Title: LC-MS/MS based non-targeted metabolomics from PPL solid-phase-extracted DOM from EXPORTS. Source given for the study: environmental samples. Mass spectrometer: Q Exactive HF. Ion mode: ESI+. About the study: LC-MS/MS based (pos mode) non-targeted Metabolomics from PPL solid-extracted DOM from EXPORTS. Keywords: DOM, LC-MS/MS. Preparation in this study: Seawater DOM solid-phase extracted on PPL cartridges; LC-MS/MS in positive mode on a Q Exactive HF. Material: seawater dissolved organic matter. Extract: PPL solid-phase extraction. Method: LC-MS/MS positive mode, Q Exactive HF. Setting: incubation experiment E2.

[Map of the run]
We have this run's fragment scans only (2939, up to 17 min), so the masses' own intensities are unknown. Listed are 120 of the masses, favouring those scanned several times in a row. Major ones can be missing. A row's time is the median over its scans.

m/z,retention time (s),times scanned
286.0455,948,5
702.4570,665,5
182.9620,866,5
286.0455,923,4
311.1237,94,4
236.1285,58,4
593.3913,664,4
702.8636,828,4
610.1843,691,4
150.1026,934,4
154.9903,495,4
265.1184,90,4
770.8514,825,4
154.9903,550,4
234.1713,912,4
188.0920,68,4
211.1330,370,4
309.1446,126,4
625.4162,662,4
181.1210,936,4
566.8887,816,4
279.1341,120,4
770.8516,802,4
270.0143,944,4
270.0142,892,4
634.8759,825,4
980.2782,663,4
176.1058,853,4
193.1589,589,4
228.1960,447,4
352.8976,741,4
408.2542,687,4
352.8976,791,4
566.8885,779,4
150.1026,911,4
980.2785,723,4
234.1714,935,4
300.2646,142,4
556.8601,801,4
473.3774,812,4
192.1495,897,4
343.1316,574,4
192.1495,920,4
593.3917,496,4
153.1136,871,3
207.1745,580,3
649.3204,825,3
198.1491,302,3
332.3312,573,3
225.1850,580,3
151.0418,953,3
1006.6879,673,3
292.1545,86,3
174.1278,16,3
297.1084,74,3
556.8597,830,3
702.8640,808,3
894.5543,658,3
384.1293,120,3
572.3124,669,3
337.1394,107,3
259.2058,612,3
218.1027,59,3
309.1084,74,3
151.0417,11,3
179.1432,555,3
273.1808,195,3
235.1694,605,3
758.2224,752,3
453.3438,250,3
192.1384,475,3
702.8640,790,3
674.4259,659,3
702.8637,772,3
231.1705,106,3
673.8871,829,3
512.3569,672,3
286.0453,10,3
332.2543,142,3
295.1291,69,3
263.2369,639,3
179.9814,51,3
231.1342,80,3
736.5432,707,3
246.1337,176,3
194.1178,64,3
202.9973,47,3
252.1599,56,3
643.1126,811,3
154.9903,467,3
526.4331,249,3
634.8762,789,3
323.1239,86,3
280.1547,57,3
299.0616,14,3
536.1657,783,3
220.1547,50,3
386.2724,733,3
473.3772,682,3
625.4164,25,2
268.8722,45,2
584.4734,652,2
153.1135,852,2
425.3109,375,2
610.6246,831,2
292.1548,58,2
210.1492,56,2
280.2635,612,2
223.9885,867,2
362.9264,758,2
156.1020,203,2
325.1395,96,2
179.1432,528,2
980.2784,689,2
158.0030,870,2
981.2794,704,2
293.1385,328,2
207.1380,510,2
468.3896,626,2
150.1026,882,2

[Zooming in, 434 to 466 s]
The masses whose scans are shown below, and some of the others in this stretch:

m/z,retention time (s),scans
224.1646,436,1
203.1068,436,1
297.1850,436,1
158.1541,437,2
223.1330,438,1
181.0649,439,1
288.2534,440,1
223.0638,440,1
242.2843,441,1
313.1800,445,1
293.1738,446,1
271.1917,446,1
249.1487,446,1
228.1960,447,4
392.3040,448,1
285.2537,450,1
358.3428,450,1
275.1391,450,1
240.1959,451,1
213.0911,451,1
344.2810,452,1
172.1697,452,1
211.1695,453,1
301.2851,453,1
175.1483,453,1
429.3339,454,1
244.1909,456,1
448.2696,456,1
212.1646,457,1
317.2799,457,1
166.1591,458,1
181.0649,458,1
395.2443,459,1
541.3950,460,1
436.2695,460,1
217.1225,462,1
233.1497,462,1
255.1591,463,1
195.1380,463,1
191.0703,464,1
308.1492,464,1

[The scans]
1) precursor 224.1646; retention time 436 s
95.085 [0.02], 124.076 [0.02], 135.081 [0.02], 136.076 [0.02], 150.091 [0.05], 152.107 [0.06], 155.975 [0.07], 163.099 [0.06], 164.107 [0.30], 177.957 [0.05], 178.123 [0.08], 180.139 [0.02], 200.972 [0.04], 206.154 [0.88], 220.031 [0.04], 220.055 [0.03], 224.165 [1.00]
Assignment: Likely formula C13H21NO2 ([M+H]+, ion C13H22NO2+). (p = 0.86).
Fragment ions:
224.165: precursor
206.154: C13H20NO+ (H2O lost)
178.123: C11H16NO+ (C2H6O lost)
164.107: C10H14NO+ (C3H8O lost)
152.107: C9H14NO+ (C4H8O lost)
150.091: C9H12NO+ (C4H10O lost)

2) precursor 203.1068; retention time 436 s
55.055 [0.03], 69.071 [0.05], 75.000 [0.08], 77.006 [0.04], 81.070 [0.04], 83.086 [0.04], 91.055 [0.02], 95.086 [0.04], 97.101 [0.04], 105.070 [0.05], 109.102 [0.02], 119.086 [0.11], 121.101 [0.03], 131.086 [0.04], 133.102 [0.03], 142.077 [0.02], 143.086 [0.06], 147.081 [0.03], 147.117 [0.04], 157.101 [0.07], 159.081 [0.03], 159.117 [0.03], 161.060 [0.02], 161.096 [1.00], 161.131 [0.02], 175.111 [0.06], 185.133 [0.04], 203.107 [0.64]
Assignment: Composition C13H15O2+; not identified further. (p = 1.00).
Fragment ions:
203.107: precursor
175.111: C12H15O+ (CO lost)
161.096: C11H13O+ (C2H2O lost)
147.117: C11H15+ (C2O2 lost)
143.086: C11H11+ (C2H4O2 lost)
119.086: C9H11+ (C4H4O2 lost)
105.070: C8H9+ (C5H6O2 lost)
95.086: C7H11+
83.086: C6H11+
69.071: C5H9+

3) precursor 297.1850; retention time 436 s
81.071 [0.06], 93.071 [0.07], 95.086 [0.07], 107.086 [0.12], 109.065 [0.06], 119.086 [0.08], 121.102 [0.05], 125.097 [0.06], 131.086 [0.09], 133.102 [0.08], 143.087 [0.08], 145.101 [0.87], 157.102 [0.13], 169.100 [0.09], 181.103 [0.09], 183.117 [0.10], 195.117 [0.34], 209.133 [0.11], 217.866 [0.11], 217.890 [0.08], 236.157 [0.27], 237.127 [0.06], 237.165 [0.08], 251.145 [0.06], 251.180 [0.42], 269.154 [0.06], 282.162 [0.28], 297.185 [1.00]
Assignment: Composition C20H25O2+; not identified further. (p = 1.00).
Fragment ions:
297.185: precursor
282.162: C19H22O2+•
269.154: C18H21O2+ (C2H4 lost)
251.180: C19H23+ (CH2O2 lost)
251.145: C18H19O+ (C2H6O lost)
237.165: C18H21+ (C2H4O2 lost)
236.157: C18H20+•
209.133: C16H17+ (C4H8O2 lost)
195.117: C15H15+
183.117: C14H15+
157.102: C12H13+
145.101: C11H13+
143.087: C11H11+
133.102: C10H13+
131.086: C10H11+
125.097: C8H13O+
121.102: C9H13+
119.086: C9H11+
109.065: C7H9O+
107.086: C8H11+
95.086: C7H11+
93.071: C7H9+
81.071: C6H9+

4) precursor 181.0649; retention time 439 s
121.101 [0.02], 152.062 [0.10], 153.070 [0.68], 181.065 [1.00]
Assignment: Composition C13H9O+; not identified further. (p = 1.00).
Fragment ions:
181.065: precursor
153.070: C12H9+ (CO lost)
152.062: C12H8+•

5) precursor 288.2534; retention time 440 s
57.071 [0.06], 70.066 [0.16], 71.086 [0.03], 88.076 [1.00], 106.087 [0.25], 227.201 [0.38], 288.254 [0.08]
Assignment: Lauryl diethanolamide, C16H33NO3, [M+H]+, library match (level 2). SMILES C(CCCCCC)CCCCC(=O)N(CCO)CCO The spectrum does not place double bonds or branches.
Fragment ions:
288.254: precursor
227.201: C14H27O2+ (C2H7NO lost)
106.087: C4H12NO2+
88.076: C4H10NO+
71.086: C5H11+
70.066: C4H8N+

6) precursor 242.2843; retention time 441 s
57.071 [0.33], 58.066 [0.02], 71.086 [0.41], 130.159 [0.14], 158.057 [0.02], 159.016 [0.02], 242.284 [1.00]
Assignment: Composition C16H36N+; not identified further. (p = 1.00).
Fragment ions:
242.284: precursor
130.159: C8H20N+
71.086: C5H11+
58.066: C3H8N+
57.071: C4H9+

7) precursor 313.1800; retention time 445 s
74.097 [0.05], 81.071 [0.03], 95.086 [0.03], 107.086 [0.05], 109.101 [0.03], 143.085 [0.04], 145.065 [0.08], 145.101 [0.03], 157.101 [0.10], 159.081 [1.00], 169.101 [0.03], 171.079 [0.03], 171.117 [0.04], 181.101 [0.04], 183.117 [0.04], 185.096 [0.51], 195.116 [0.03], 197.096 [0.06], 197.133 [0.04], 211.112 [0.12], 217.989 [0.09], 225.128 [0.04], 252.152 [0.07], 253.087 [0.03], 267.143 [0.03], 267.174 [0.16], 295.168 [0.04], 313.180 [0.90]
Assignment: Composition C20H25O3+; not identified further. (p = 1.00). Class: Prenol lipids.
Fragment ions:
313.180: precursor
211.112: C15H15O+
197.133: C15H17+
197.096: C14H13O+
185.096: C13H13O+
183.117: C14H15+
171.117: C13H15+
159.081: C11H11O+
157.101: C12H13+
145.065: C10H9O+
107.086: C8H11+

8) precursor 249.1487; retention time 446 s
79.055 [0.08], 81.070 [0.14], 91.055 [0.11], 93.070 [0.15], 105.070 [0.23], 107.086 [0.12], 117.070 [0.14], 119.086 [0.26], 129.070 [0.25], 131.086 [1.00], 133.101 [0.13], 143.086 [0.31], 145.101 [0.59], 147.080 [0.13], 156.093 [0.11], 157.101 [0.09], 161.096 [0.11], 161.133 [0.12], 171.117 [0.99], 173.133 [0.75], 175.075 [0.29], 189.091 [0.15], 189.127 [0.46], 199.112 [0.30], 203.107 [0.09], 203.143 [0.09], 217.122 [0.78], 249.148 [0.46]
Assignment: Likely formula C15H20O3 ([M+H]+, ion C15H21O3+). (p = 0.73).
Fragment ions:
249.148: precursor
217.122: C14H17O2+ (CH4O lost)
203.107: C13H15O2+ (C2H6O lost)
199.112: C14H15O+
189.127: C13H17O+ (C2H4O2 lost)
189.091: C12H13O2+ (C3H8O lost)
175.075: C11H11O2+ (C4H10O lost)
173.133: C13H17+ (C2H4O3 lost)
171.117: C13H15+ (C2H6O3 lost)
161.133: C12H17+ (C3H4O3 lost)
161.096: C11H13O+ (C4H8O2 lost)
157.101: C12H13+ (C3H8O3 lost)
147.080: C10H11O+
145.101: C11H13+
143.086: C11H11+
133.101: C10H13+
131.086: C10H11+
129.070: C10H9+
119.086: C9H11+
117.070: C9H9+
107.086: C8H11+
105.070: C8H9+
93.070: C7H9+
91.055: C7H7+
81.070: C6H9+
79.055: C6H7+

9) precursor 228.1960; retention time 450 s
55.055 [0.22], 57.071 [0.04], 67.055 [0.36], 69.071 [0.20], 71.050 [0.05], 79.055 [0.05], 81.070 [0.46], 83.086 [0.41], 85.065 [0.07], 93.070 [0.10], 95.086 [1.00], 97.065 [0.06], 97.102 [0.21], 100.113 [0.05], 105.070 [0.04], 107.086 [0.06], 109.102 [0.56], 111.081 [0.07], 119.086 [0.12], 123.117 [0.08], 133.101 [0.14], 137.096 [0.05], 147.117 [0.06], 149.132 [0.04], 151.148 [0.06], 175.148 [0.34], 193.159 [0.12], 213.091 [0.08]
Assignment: Composition C13H26NO2+; not identified further. (p = 1.00). Class: Fatty Acyls.
Fragment ions:
193.159: C13H21O+ (H2O + NH3 lost)
175.148: C13H19+ (2 H2O + NH3 lost)
151.148: C11H19+ (C2H7NO2 lost)
149.132: C11H17+
147.117: C11H15+
133.101: C10H13+
123.117: C9H15+
119.086: C9H11+
111.081: C7H11O+
109.102: C8H13+
107.086: C8H11+
105.070: C8H9+
100.113: C6H14N+
97.102: C7H13+
97.065: C6H9O+
95.086: C7H11+
93.070: C7H9+
85.065: C5H9O+
83.086: C6H11+
81.070: C6H9+
79.055: C6H7+
71.050: C4H7O+
69.071: C5H9+
67.055: C5H7+
57.071: C4H9+
55.055: C4H7+

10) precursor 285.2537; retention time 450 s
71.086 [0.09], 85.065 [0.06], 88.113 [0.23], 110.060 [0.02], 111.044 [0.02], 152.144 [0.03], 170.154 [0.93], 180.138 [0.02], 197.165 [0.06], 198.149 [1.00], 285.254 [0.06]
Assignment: Composition C16H33N2O2+; not identified further. (p = 1.00). Class: Fatty Acyls.
Fragment ions:
285.254: precursor
198.149: C11H20NO2+ (C5H13N lost)
197.165: C11H21N2O+ (C5H12O lost)
170.154: C10H20NO+
88.113: C5H14N+
85.065: C5H9O+
71.086: C5H11+

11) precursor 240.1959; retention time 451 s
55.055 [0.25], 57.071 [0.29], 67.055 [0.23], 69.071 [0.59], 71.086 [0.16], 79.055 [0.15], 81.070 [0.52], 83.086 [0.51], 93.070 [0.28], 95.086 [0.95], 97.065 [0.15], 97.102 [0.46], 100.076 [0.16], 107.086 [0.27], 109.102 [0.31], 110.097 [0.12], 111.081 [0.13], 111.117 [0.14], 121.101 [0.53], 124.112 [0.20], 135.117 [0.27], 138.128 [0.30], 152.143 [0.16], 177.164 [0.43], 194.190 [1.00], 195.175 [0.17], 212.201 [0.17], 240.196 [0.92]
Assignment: Composition C14H26NO2+; not identified further. (p = 1.00).
Fragment ions:
240.196: precursor
212.201: C13H26NO+ (CO lost)
195.175: C13H23O+ (CH3NO lost)
194.190: C13H24N+ (CH2O2 lost)
177.164: C13H21+ (CH5NO2 lost)
152.143: C10H18N+ (C4H8O2 lost)
138.128: C9H16N+
135.117: C10H15+
124.112: C8H14N+
121.101: C9H13+
111.117: C8H15+
111.081: C7H11O+
110.097: C7H12N+
109.102: C8H13+
107.086: C8H11+
100.076: C5H10NO+
97.102: C7H13+
97.065: C6H9O+
95.086: C7H11+
93.070: C7H9+
83.086: C6H11+
81.070: C6H9+
79.055: C6H7+
71.086: C5H11+
69.071: C5H9+
67.055: C5H7+
57.071: C4H9+
55.055: C4H7+
Possible structures (probability):
14-amino-14-oxotetradecanoic acid, NC(=O)CCCCCCCCCCCCC(=O)O as [M+H-H2O]+ (in silico): 11%
azacyclopentadecane-2,15-dione, O=C1CCCCCCCCCCCCC(=O)N1 as [M+H]+: 9%
13-cyanotridecanoic acid, N#CCCCCCCCCCCCCC(=O)O as [M+H]+: 5%
none of these: 75%

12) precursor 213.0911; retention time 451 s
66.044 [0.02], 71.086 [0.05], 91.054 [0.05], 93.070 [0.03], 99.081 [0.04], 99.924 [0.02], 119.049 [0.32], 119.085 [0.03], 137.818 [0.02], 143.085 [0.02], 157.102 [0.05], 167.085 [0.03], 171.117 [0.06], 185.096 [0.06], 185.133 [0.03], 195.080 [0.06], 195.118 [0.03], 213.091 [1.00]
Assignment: Composition C14H13O2+; not identified further. (p = 1.00).
Fragment ions:
213.091: precursor
195.080: C14H11O+ (H2O lost)
185.096: C13H13O+ (CO lost)
167.085: C13H11+ (CH2O2 lost)
157.102: C12H13+ (C2O2 lost)
143.085: C11H11+ (C3H2O2 lost)
119.049: C8H7O+ (C6H6O lost)
93.070: C7H9+
91.054: C7H7+
Possible structures for C14H12O2 [M+H]+ (probability):
stilbene-4,4'-diol, Oc1ccc(C=Cc2ccc(O)cc2)cc1: 23%
none of these: 77%

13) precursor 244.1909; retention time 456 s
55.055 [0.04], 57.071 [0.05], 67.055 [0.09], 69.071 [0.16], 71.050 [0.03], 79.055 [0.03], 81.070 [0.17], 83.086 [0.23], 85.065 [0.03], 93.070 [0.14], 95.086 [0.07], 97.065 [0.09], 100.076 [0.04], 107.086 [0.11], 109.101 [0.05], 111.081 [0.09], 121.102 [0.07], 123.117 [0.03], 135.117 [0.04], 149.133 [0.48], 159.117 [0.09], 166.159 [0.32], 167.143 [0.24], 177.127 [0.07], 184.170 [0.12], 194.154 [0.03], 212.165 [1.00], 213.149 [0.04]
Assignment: Likely formula C13H25NO3 ([M+H]+, ion C13H26NO3+). (p = 0.98). Class: Fatty Acyls.
Fragment ions:
213.149: C12H21O3+ (CH5N lost)
212.165: C12H22NO2+ (CH4O lost)
184.170: C11H22NO+ (C2H4O2 lost)
177.127: C12H17O+
167.143: C11H19O+ (C2H7NO2 lost)
166.159: C11H20N+ (C2H6O3 lost)
159.117: C12H15+
149.133: C11H17+
135.117: C10H15+
121.102: C9H13+
111.081: C7H11O+
109.101: C8H13+
107.086: C8H11+
97.065: C6H9O+
95.086: C7H11+
93.070: C7H9+
83.086: C6H11+
81.070: C6H9+
69.071: C5H9+
67.055: C5H7+
57.071: C4H9+
55.055: C4H7+

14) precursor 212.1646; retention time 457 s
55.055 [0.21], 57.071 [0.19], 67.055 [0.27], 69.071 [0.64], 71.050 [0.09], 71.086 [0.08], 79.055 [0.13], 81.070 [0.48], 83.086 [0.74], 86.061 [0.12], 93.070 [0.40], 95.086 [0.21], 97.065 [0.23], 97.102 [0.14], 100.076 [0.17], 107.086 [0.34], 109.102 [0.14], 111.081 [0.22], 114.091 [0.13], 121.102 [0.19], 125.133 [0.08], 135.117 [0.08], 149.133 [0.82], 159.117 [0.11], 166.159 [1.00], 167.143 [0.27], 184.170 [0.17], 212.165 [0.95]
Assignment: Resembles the [M+H-H2O]+ spectrum of Dodecanedioic acid (O=C(O)CCCCCCCCCCC(=O)O, m/z 213.1485); the precursor differs by +HN -O. Ion formula C12H22NO2+. Most simply O replaced by NH (such as acid to amide), position undetermined. The scaffold is a hypothesis.
Fragment ions:
212.165: precursor
167.143: C11H19O+ (CH3NO lost)
166.159: C11H20N+ (CH2O2 lost)
159.117: C12H15+ (2 H2O + NH3 lost)
149.133: C11H17+ (CH5NO2 lost)
135.117: C10H15+ (C2H7NO2 lost)
125.133: C9H17+ (C3H5NO2 lost)
121.102: C9H13+ (C3H9NO2 lost)
114.091: C6H12NO+ (C6H10O lost)
111.081: C7H11O+
109.102: C8H13+
107.086: C8H11+
97.102: C7H13+
97.065: C6H9O+
95.086: C7H11+
93.070: C7H9+
83.086: C6H11+
81.070: C6H9+
79.055: C6H7+
71.086: C5H11+
71.050: C4H7O+
69.071: C5H9+
67.055: C5H7+
57.071: C4H9+
55.055: C4H7+

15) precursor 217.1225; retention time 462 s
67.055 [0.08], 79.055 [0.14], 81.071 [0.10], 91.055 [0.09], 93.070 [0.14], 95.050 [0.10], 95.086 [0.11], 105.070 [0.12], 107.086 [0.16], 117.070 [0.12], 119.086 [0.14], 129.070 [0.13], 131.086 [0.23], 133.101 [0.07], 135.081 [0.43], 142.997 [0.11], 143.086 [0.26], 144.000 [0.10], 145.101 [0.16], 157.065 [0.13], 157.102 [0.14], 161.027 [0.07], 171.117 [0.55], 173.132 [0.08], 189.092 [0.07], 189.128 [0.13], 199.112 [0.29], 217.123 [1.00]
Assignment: Composition C14H17O2+; not identified further. (p = 1.00).
Fragment ions:
217.123: precursor
199.112: C14H15O+ (H2O lost)
189.128: C13H17O+ (CO lost)
189.092: C12H13O2+ (C2H4 lost)
173.132: C13H17+ (CO2 lost)
171.117: C13H15+ (CH2O2 lost)
157.102: C12H13+ (C2H4O2 lost)
157.065: C11H9O+ (C3H8O lost)
145.101: C11H13+ (C3H4O2 lost)
143.086: C11H11+ (C3H6O2 lost)
135.081: C9H11O+ (C5H6O lost)
133.101: C10H13+ (C4H4O2 lost)
131.086: C10H11+ (C4H6O2 lost)
129.070: C10H9+ (C4H8O2 lost)
119.086: C9H11+ (C5H6O2 lost)
117.070: C9H9+
107.086: C8H11+
105.070: C8H9+
95.086: C7H11+
95.050: C6H7O+
93.070: C7H9+
91.055: C7H7+
81.071: C6H9+
79.055: C6H7+
67.055: C5H7+

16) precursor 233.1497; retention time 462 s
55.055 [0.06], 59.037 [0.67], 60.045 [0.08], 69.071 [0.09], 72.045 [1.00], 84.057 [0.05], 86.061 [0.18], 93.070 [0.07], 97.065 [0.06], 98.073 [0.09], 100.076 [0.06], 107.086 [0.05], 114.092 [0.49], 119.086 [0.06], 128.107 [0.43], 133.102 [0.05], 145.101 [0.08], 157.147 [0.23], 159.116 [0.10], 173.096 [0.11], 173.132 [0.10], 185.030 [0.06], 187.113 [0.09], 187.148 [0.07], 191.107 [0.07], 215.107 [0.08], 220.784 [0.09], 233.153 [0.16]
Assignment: Likely formula C10H20N2O4 ([M+H]+, ion C10H21N2O4+). (p = 0.97).
Fragment ions:
233.153: precursor
128.107: C7H14NO+
119.086: C9H11+
114.092: C6H12NO+
107.086: C8H11+
100.076: C5H10NO+
97.065: C6H9O+
93.070: C7H9+
86.061: C4H8NO+
72.045: C3H6NO+
69.071: C5H9+
60.045: C2H6NO+
55.055: C4H7+

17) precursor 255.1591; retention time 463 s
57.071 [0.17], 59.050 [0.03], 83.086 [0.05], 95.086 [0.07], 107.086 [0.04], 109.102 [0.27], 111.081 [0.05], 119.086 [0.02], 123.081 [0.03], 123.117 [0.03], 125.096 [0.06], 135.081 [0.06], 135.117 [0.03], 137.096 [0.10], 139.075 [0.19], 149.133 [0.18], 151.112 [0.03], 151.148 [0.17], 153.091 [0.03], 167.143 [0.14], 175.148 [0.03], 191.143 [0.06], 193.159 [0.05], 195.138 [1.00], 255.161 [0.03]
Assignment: Composition C14H23O4+; not identified further. (p = 0.99).
Fragment ions:
255.161: precursor
195.138: C12H19O2+ (C2H4O2 lost)
193.159: C13H21O+ (CH2O3 lost)
191.143: C13H19O+ (CH2O2 + H2O lost)
167.143: C11H19O+ (C3H4O3 lost)
151.148: C11H19+
149.133: C11H17+
139.075: C8H11O2+
137.096: C9H13O+
135.081: C9H11O+
125.096: C8H13O+
111.081: C7H11O+
109.102: C8H13+
107.086: C8H11+
95.086: C7H11+
83.086: C6H11+
57.071: C4H9+

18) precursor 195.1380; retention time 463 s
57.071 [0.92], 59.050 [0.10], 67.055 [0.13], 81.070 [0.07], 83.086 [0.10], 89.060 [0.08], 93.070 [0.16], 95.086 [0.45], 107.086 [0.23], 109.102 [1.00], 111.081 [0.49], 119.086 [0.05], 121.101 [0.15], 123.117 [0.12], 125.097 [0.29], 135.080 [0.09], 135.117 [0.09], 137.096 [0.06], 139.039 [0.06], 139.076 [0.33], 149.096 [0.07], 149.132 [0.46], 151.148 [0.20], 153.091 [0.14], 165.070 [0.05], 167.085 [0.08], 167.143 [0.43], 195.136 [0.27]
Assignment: Composition C12H19O2+; not identified further. (p = 1.00).
Fragment ions:
167.143: C11H19O+ (CO lost)
153.091: C9H13O2+ (C3H6 lost)
151.148: C11H19+ (CO2 lost)
149.132: C11H17+ (CH2O2 lost)
149.096: C10H13O+ (C2H6O lost)
139.076: C8H11O2+ (C4H8 lost)
137.096: C9H13O+ (C3H6O lost)
135.117: C10H15+ (C2H4O2 lost)
135.080: C9H11O+ (C3H8O lost)
125.097: C8H13O+ (C4H6O lost)
123.117: C9H15+ (C3H4O2 lost)
121.101: C9H13+ (C3H6O2 lost)
119.086: C9H11+ (C3H8O2 lost)
111.081: C7H11O+ (C5H8O lost)
109.102: C8H13+ (C4H6O2 lost)
107.086: C8H11+ (C4H8O2 lost)
95.086: C7H11+
93.070: C7H9+
83.086: C6H11+
81.070: C6H9+
67.055: C5H7+
59.050: C3H7O+
57.071: C4H9+

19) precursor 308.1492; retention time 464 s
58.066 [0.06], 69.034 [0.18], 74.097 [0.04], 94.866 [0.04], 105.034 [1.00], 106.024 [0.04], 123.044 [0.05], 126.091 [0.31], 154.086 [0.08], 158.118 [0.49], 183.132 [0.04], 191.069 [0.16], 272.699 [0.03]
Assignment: Composition C16H22NO5+; not identified further. (p = 0.99). Class: Carboxylic acids and derivatives.
Fragment ions:
158.118: C8H16NO2+
154.086: C8H12NO2+
126.091: C7H12NO+
123.044: C7H7O2+
105.034: C7H5O+
69.034: C4H5O+
58.066: C3H8N+

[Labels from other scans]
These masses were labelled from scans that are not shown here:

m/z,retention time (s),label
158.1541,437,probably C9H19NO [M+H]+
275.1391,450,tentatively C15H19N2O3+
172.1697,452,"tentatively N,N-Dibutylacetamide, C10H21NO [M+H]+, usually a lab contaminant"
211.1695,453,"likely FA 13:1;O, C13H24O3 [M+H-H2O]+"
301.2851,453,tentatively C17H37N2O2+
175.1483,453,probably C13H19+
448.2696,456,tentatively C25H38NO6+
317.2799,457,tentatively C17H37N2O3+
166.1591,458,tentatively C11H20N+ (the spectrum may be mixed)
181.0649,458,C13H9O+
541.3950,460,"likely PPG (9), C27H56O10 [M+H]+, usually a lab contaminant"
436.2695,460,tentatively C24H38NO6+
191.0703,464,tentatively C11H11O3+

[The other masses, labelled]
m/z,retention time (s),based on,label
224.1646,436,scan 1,probably C13H21NO2 [M+H]+
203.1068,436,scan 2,C13H15O2+
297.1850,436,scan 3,C20H25O2+
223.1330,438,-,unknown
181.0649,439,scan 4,C13H9O+
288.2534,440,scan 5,"putatively Lauryl diethanolamide or an isomer, C16H33NO3 [M+H]+, usually a lab contaminant"
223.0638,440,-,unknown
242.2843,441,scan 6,C16H36N+
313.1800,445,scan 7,C20H25O3+
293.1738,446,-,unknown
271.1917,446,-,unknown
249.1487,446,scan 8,probably C15H20O3 [M+H]+
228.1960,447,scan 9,C13H26NO2+
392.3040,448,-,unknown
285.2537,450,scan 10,C16H33N2O2+
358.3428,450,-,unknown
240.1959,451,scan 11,C14H26NO2+
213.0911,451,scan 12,C14H13O2+
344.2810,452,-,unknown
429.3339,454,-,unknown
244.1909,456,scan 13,probably C13H25NO3 [M+H]+
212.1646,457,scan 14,C12H22NO2+
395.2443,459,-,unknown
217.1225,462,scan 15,C14H17O2+
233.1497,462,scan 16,probably C10H20N2O4 [M+H]+
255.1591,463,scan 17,C14H23O4+
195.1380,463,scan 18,C12H19O2+
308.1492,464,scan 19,C16H22NO5+